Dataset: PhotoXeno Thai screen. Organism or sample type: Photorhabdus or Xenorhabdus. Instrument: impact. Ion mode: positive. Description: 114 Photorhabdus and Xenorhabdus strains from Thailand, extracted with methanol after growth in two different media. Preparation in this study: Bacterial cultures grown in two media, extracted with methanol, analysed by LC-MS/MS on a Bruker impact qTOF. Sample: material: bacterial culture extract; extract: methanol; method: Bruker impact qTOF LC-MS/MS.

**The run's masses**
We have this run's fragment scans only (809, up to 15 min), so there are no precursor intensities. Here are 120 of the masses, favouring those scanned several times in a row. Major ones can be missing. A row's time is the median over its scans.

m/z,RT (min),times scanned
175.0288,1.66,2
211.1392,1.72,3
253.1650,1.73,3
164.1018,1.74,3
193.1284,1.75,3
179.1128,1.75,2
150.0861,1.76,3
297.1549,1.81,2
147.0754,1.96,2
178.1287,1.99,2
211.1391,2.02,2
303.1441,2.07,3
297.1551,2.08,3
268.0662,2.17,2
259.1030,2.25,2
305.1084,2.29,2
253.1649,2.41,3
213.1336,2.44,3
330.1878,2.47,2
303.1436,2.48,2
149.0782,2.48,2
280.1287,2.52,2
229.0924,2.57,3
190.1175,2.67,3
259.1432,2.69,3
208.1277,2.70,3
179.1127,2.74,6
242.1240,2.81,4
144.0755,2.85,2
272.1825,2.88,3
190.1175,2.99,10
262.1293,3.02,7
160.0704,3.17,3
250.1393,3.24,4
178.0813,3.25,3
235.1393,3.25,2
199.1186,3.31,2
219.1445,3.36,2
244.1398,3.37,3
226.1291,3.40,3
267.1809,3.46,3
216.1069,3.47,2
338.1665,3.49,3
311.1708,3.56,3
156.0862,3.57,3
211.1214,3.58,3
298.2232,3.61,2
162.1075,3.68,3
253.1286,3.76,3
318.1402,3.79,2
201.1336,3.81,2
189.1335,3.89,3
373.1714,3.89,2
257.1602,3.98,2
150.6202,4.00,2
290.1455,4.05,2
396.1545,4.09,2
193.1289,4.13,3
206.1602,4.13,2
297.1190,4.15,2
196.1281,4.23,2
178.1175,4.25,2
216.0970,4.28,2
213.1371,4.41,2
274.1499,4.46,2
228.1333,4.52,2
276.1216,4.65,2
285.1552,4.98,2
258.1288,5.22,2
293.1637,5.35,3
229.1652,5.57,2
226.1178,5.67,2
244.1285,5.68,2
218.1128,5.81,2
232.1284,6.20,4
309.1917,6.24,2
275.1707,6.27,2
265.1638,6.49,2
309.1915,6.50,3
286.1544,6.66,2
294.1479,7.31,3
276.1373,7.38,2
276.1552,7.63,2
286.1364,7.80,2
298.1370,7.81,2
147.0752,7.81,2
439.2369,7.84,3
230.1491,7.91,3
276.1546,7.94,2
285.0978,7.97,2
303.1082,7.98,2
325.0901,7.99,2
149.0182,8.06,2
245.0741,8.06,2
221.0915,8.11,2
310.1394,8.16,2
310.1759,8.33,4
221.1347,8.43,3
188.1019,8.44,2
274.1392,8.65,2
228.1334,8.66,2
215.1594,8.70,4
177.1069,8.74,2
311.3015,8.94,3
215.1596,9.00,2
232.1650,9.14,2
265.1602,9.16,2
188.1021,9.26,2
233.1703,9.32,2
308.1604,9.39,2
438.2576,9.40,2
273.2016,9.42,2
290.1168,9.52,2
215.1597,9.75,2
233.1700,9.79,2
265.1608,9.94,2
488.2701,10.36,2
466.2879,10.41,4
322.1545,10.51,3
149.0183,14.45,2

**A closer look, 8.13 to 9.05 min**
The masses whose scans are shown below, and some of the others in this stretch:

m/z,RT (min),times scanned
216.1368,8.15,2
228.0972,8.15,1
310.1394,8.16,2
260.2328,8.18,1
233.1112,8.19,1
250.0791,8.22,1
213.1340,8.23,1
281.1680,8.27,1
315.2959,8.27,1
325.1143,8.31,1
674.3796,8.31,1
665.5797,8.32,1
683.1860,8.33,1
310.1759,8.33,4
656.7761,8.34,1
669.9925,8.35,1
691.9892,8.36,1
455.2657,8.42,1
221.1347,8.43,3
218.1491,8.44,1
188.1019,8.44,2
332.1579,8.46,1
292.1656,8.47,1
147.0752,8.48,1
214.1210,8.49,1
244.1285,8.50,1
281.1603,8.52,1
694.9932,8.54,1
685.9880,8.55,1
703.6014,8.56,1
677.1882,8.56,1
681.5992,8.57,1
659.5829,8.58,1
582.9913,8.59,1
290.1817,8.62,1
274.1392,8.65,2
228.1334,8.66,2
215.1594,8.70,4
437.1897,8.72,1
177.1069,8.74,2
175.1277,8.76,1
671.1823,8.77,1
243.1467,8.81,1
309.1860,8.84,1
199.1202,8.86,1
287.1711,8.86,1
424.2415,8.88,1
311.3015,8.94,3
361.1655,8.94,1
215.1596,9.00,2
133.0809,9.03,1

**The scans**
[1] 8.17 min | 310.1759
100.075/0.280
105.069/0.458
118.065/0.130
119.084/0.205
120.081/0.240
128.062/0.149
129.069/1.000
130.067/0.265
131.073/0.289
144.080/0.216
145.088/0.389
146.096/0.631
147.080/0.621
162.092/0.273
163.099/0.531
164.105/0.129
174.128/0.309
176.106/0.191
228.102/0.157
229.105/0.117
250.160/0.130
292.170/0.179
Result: Formula candidates: C20H24NO2+ 0.53. If C20H24NO2+: peaks explained: 292.170 C20H22NO+, 250.160 C18H20N+, 228.102 C14H14NO2+, 176.106 C11H14NO+, 174.128 C12H16N+, 162.092 C10H12NO+, 147.080 C10H11O+, 146.096 C10H12N+, 120.081 C8H10N+, 119.084 C9H11+, 118.065 C8H8N+, 105.069 C8H9+, 100.075 C5H10NO+.

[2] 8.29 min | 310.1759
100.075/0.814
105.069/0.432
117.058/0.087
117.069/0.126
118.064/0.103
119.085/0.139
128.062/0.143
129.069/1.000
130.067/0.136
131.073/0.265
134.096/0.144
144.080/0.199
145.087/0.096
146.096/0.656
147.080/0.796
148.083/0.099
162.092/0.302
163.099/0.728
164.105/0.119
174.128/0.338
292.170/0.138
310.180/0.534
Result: Formula candidates: C20H24NO2+ 0.48.

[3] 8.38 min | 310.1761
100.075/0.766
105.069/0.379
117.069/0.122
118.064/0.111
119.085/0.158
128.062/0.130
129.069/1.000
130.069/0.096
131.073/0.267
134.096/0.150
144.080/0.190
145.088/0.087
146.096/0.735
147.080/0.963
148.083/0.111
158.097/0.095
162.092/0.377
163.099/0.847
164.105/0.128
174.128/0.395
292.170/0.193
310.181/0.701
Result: Formula candidates: C20H24NO2+ 0.53. If C20H24NO2+: assigned product ions: 292.170 C20H22NO+, 174.128 C12H16N+, 162.092 C10H12NO+, 158.097 C11H12N+, 147.080 C10H11O+, 146.096 C10H12N+, 134.096 C9H12N+, 119.085 C9H11+, 118.064 C8H8N+, 117.069 C9H9+, 105.069 C8H9+, 100.075 C5H10NO+.

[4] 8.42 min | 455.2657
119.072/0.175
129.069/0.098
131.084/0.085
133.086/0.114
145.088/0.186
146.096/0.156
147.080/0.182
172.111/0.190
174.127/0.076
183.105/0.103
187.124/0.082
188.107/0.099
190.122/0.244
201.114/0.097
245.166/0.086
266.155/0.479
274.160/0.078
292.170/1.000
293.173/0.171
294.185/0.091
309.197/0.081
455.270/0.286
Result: Formula candidates: C30H35N2O2+ 0.16.

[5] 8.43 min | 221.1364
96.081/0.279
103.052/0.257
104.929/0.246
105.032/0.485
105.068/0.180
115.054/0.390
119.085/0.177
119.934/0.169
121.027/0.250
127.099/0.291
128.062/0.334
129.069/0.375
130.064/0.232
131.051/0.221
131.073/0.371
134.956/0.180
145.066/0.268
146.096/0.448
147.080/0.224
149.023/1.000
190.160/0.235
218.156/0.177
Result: By mass alone: 96.081 C6H10N+.

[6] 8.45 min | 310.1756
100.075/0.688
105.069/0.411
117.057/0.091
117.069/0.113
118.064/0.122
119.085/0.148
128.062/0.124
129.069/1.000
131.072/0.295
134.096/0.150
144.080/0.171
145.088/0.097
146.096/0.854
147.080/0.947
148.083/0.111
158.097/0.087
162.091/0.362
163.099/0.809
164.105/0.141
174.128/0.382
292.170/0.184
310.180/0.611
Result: Formula candidates: C20H24NO2+ 0.37; C13H29NO5P+ 0.15.

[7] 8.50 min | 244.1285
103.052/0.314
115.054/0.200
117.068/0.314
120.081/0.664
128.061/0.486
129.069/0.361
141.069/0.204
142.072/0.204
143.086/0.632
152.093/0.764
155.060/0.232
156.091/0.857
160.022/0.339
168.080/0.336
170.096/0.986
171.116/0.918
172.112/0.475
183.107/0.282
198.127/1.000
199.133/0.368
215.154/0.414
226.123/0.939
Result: Best ion formula, uncertain: C15H18NO2+. This scan alone may not settle the call. (p = 0.58).
Assigned peaks: 103.052: C8H7+; 115.054: C9H7+; 117.068: C9H9+; 120.081: C8H10N+; 141.069: C11H9+; 143.086: C11H11+; 168.080: C12H10N+ (loss of C3H8O2); 170.096: C12H12N+ (loss of C3H6O2); 171.116: C13H15+ (loss of C2H3NO2); 172.112: C12H14N+ (loss of C3H4O2); 198.127: C14H16N+ (loss of CH2O2); 226.123: C15H16NO+ (loss of H2O)

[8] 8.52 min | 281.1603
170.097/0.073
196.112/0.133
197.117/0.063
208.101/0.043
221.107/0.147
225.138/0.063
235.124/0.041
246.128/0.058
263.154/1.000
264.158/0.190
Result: Best ion formula, uncertain: C18H21N2O+. (p = 0.62).
Assigned peaks: 170.097: C12H12N+; 196.112: C14H14N+ (loss of C4H7NO); 221.107: C15H13N2+ (loss of C3H8O); 225.138: C15H17N2+ (loss of C3H4O); 235.124: C16H15N2+ (loss of C2H6O); 246.128: C18H16N+ (loss of H2O + NH3); 263.154: C18H19N2+ (loss of H2O)

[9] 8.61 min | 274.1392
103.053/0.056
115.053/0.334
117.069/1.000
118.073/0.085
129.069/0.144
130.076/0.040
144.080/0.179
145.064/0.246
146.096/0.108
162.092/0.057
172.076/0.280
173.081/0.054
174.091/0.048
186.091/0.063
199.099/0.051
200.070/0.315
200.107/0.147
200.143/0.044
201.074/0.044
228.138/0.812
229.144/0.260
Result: C16H20NO3+; most likely C16H19NO3 as [M+H]+. No structure assigned. (p = 0.72).
Assigned peaks: 103.053: C8H7+; 115.053: C9H7+; 117.069: C9H9+; 145.064: C10H9O+; 146.096: C10H12N+; 162.092: C10H12NO+; 172.076: C11H10NO+; 174.091: C11H12NO+; 186.091: C12H12NO+ (loss of C4H8O2); 200.070: C12H10NO2+ (loss of C4H10O); 200.107: C13H14NO+ (loss of C3H6O2); 200.143: C14H18N+ (loss of C2H2O3); 228.138: C15H18NO+ (loss of CH2O2)

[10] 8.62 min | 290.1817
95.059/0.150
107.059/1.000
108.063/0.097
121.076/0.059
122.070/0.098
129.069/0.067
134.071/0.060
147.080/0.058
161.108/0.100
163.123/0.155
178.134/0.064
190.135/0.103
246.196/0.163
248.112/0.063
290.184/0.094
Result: Best ion formula, uncertain: C16H24N3O2+. (p = 0.60).
Assigned peaks: 95.059: C5H7N2+; 107.059: C6H7N2+; 121.076: C7H9N2+; 122.070: C6H8N3+; 134.071: C7H8N3+; 147.080: C10H11O+; 161.108: C10H13N2+; 163.123: C10H15N2+; 246.196: C15H24N3+ (loss of CO2); 290.184: C16H24N3O2+ (precursor)

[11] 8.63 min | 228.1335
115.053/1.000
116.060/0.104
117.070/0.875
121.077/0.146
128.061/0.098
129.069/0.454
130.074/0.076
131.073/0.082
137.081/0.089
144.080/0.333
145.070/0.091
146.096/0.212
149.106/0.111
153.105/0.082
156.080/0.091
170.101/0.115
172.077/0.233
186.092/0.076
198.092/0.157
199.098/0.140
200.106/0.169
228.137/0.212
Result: Formula candidates: C8H23NO4P+ 0.10.

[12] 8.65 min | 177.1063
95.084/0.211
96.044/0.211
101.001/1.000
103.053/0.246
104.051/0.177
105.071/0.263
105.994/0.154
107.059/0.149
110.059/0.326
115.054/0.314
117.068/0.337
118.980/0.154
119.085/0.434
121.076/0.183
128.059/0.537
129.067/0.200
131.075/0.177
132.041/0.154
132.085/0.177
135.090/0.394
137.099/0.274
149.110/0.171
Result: Losses from the precursor: CH3NO to 132.085.

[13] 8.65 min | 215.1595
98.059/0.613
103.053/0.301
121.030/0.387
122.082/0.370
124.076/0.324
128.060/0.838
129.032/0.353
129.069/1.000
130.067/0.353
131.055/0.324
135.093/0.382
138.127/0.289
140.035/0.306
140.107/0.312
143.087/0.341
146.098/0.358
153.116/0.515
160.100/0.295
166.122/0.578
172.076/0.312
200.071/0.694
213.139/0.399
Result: By mass alone: 138.127 C9H16N+.

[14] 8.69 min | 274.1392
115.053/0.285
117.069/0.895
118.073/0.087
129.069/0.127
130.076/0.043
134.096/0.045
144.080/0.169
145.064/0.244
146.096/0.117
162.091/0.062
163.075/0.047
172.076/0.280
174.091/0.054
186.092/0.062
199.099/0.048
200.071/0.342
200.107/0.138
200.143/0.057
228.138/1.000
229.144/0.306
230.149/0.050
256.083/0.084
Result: C16H20NO3+; most likely C16H19NO3 as [M+H]+. No structure assigned. (p = 0.72).
Assigned peaks: 115.053: C9H7+; 117.069: C9H9+; 134.096: C9H12N+; 145.064: C10H9O+; 146.096: C10H12N+; 162.091: C10H12NO+; 163.075: C10H11O2+; 172.076: C11H10NO+; 174.091: C11H12NO+; 186.092: C12H12NO+ (loss of C4H8O2); 200.071: C12H10NO2+ (loss of C4H10O); 200.107: C13H14NO+ (loss of C3H6O2); 200.143: C14H18N+ (loss of C2H2O3); 228.138: C15H18NO+ (loss of CH2O2)

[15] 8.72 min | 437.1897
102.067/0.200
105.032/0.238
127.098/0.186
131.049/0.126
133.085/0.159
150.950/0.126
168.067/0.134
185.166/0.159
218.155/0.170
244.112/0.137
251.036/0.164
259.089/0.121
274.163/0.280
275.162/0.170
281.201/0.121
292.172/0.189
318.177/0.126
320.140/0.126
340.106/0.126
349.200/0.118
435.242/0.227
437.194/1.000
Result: Best ion formula, uncertain: C24H30NaO6+. Another ion of the same compound would help confirm this.

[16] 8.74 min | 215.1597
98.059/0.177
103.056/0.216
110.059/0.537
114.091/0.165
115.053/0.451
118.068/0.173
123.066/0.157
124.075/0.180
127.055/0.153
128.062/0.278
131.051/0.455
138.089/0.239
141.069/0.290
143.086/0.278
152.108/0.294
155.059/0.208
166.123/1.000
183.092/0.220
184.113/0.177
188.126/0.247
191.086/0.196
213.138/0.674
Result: No annotation.

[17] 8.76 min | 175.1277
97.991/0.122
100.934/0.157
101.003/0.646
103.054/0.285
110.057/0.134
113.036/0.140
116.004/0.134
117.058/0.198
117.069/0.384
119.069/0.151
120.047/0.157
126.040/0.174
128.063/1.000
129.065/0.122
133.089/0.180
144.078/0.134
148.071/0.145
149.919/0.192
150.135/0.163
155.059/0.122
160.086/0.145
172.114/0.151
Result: Unassigned.

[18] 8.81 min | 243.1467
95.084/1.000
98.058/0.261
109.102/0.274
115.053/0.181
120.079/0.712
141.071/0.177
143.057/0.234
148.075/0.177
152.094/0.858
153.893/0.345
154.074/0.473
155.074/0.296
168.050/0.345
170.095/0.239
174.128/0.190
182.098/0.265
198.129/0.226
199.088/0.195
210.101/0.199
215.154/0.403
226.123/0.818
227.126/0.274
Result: Best ion formula, uncertain: C15H19N2O+. (p = 0.66).
Chance of each structure for C15H18N2O [M+H]+: Huperzine A, CC=C1C2C=C(C)CC1(N)c1ccc(O)nc1C2 (10%); other (90%)
Assigned peaks: 95.084: C7H11+; 98.058: C5H8NO+; 109.102: C8H13+; 115.053: C9H7+; 120.079: C8H10N+; 141.071: C11H9+; 148.075: C9H10NO+ (loss of C6H9N); 170.095: C12H12N+ (loss of C3H7NO); 174.128: C12H16N+ (loss of C3H3NO); 199.088: C12H11N2O+ (loss of C3H8); 215.154: C14H19N2+ (loss of CO); 226.123: C15H16NO+ (loss of NH3)

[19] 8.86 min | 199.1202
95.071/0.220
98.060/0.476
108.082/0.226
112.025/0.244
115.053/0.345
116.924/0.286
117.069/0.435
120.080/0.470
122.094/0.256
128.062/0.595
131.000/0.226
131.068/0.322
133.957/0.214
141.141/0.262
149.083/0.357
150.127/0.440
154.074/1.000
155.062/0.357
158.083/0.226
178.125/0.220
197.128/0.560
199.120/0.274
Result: By mass alone: 108.082 C7H10N+.

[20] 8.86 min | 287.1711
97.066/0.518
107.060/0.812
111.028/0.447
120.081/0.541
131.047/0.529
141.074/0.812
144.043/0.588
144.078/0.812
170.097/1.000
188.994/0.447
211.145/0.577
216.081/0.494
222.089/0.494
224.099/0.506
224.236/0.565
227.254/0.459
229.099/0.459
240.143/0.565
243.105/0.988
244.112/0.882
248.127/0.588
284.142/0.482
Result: Best ion formula, uncertain: C17H23N2O2+. This scan alone may not settle the call.

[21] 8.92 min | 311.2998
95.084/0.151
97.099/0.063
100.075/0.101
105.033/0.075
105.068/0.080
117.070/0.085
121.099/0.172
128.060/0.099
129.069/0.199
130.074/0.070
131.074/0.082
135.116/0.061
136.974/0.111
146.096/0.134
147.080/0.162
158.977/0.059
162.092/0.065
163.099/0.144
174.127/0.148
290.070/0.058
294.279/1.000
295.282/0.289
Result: C19H39N2O+; most likely C19H38N2O as [M+H]+. No structure assigned. (p = 0.92). Class: Fatty Acyls.
Assigned peaks: 95.084: C7H11+; 97.099: C7H13+; 100.075: C5H10NO+; 105.068: C8H9+; 117.070: C9H9+; 121.099: C9H13+; 135.116: C10H15+; 294.279: C19H36NO+ (loss of NH3)

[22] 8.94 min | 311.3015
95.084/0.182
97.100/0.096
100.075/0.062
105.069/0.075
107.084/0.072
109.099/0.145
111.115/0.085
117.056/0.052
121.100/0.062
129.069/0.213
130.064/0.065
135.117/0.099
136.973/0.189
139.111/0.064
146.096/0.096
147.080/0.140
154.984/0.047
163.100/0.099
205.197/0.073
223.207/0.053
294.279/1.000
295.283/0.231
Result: C19H39N2O+; most likely C19H38N2O as [M+H]+. No structure assigned. (p = 0.94). Class: Fatty Acyls.
Assigned peaks: 95.084: C7H11+; 97.100: C7H13+; 100.075: C5H10NO+; 105.069: C8H9+; 107.084: C8H11+; 109.099: C8H13+; 111.115: C8H15+; 121.100: C9H13+; 135.117: C10H15+; 139.111: C9H15O+; 223.207: C15H27O+ (loss of C4H12N2); 294.279: C19H36NO+ (loss of NH3)

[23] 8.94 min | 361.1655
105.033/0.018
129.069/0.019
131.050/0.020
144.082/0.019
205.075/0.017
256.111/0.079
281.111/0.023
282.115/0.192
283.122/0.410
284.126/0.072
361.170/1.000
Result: Formula candidates: C18H25N4O2S+ 0.12.

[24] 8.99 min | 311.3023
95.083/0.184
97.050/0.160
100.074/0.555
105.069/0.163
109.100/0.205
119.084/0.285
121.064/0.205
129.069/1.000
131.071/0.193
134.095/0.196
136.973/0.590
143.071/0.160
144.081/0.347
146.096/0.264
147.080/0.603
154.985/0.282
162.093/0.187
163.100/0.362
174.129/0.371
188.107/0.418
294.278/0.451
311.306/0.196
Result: Ion formula C19H39N2O+; adduct and structure open. This scan alone may not settle the call.

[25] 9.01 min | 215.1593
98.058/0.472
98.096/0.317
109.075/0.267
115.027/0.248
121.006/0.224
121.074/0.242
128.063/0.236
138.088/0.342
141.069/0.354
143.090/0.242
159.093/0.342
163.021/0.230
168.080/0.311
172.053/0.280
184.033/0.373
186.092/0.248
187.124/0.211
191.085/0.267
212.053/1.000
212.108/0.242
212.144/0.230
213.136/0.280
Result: By mass alone: 98.096 C6H12N+.

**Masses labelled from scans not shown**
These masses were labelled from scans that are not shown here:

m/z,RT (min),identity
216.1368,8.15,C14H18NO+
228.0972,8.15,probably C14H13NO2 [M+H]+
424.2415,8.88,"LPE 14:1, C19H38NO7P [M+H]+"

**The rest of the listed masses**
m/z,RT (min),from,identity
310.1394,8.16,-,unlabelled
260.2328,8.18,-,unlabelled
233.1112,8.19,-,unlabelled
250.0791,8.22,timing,probably [M+Na]+ of the molecule that gives 228.0972 (C14H13NO2)
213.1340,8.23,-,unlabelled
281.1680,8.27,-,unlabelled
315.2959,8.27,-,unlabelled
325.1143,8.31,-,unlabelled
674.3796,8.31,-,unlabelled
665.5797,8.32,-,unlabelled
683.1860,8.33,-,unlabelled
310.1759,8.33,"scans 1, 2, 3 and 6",unlabelled
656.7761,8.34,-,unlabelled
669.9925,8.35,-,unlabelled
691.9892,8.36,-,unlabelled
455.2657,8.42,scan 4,unlabelled
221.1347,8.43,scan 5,unlabelled
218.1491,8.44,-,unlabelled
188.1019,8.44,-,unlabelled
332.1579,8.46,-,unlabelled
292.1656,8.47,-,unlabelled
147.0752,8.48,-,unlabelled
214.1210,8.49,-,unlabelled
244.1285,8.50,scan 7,tentatively C15H18NO2+
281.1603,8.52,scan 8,tentatively C18H21N2O+
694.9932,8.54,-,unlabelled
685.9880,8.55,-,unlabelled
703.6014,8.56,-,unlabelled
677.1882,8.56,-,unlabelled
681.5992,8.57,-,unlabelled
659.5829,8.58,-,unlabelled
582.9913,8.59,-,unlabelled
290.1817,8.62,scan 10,tentatively C16H24N3O2+
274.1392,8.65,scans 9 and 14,probably C16H19NO3 [M+H]+
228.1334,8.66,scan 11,unlabelled
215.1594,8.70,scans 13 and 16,unlabelled
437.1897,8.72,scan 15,tentatively C24H30NaO6+
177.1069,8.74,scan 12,unlabelled
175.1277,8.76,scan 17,unlabelled
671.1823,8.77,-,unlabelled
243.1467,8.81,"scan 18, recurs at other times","tentatively C15H19N2O+ (perhaps background, or a peak's tail)"
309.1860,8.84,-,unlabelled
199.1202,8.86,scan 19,unlabelled
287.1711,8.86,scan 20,tentatively C17H23N2O2+
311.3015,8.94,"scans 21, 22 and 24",probably C19H38N2O [M+H]+
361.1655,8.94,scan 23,unlabelled
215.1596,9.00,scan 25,unlabelled
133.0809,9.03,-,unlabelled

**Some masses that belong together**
- At 8.15 min, 2 masses probably come from one molecule, C14H13NO2: 228.0972 [M+H]+ and 250.0791 [M+Na]+.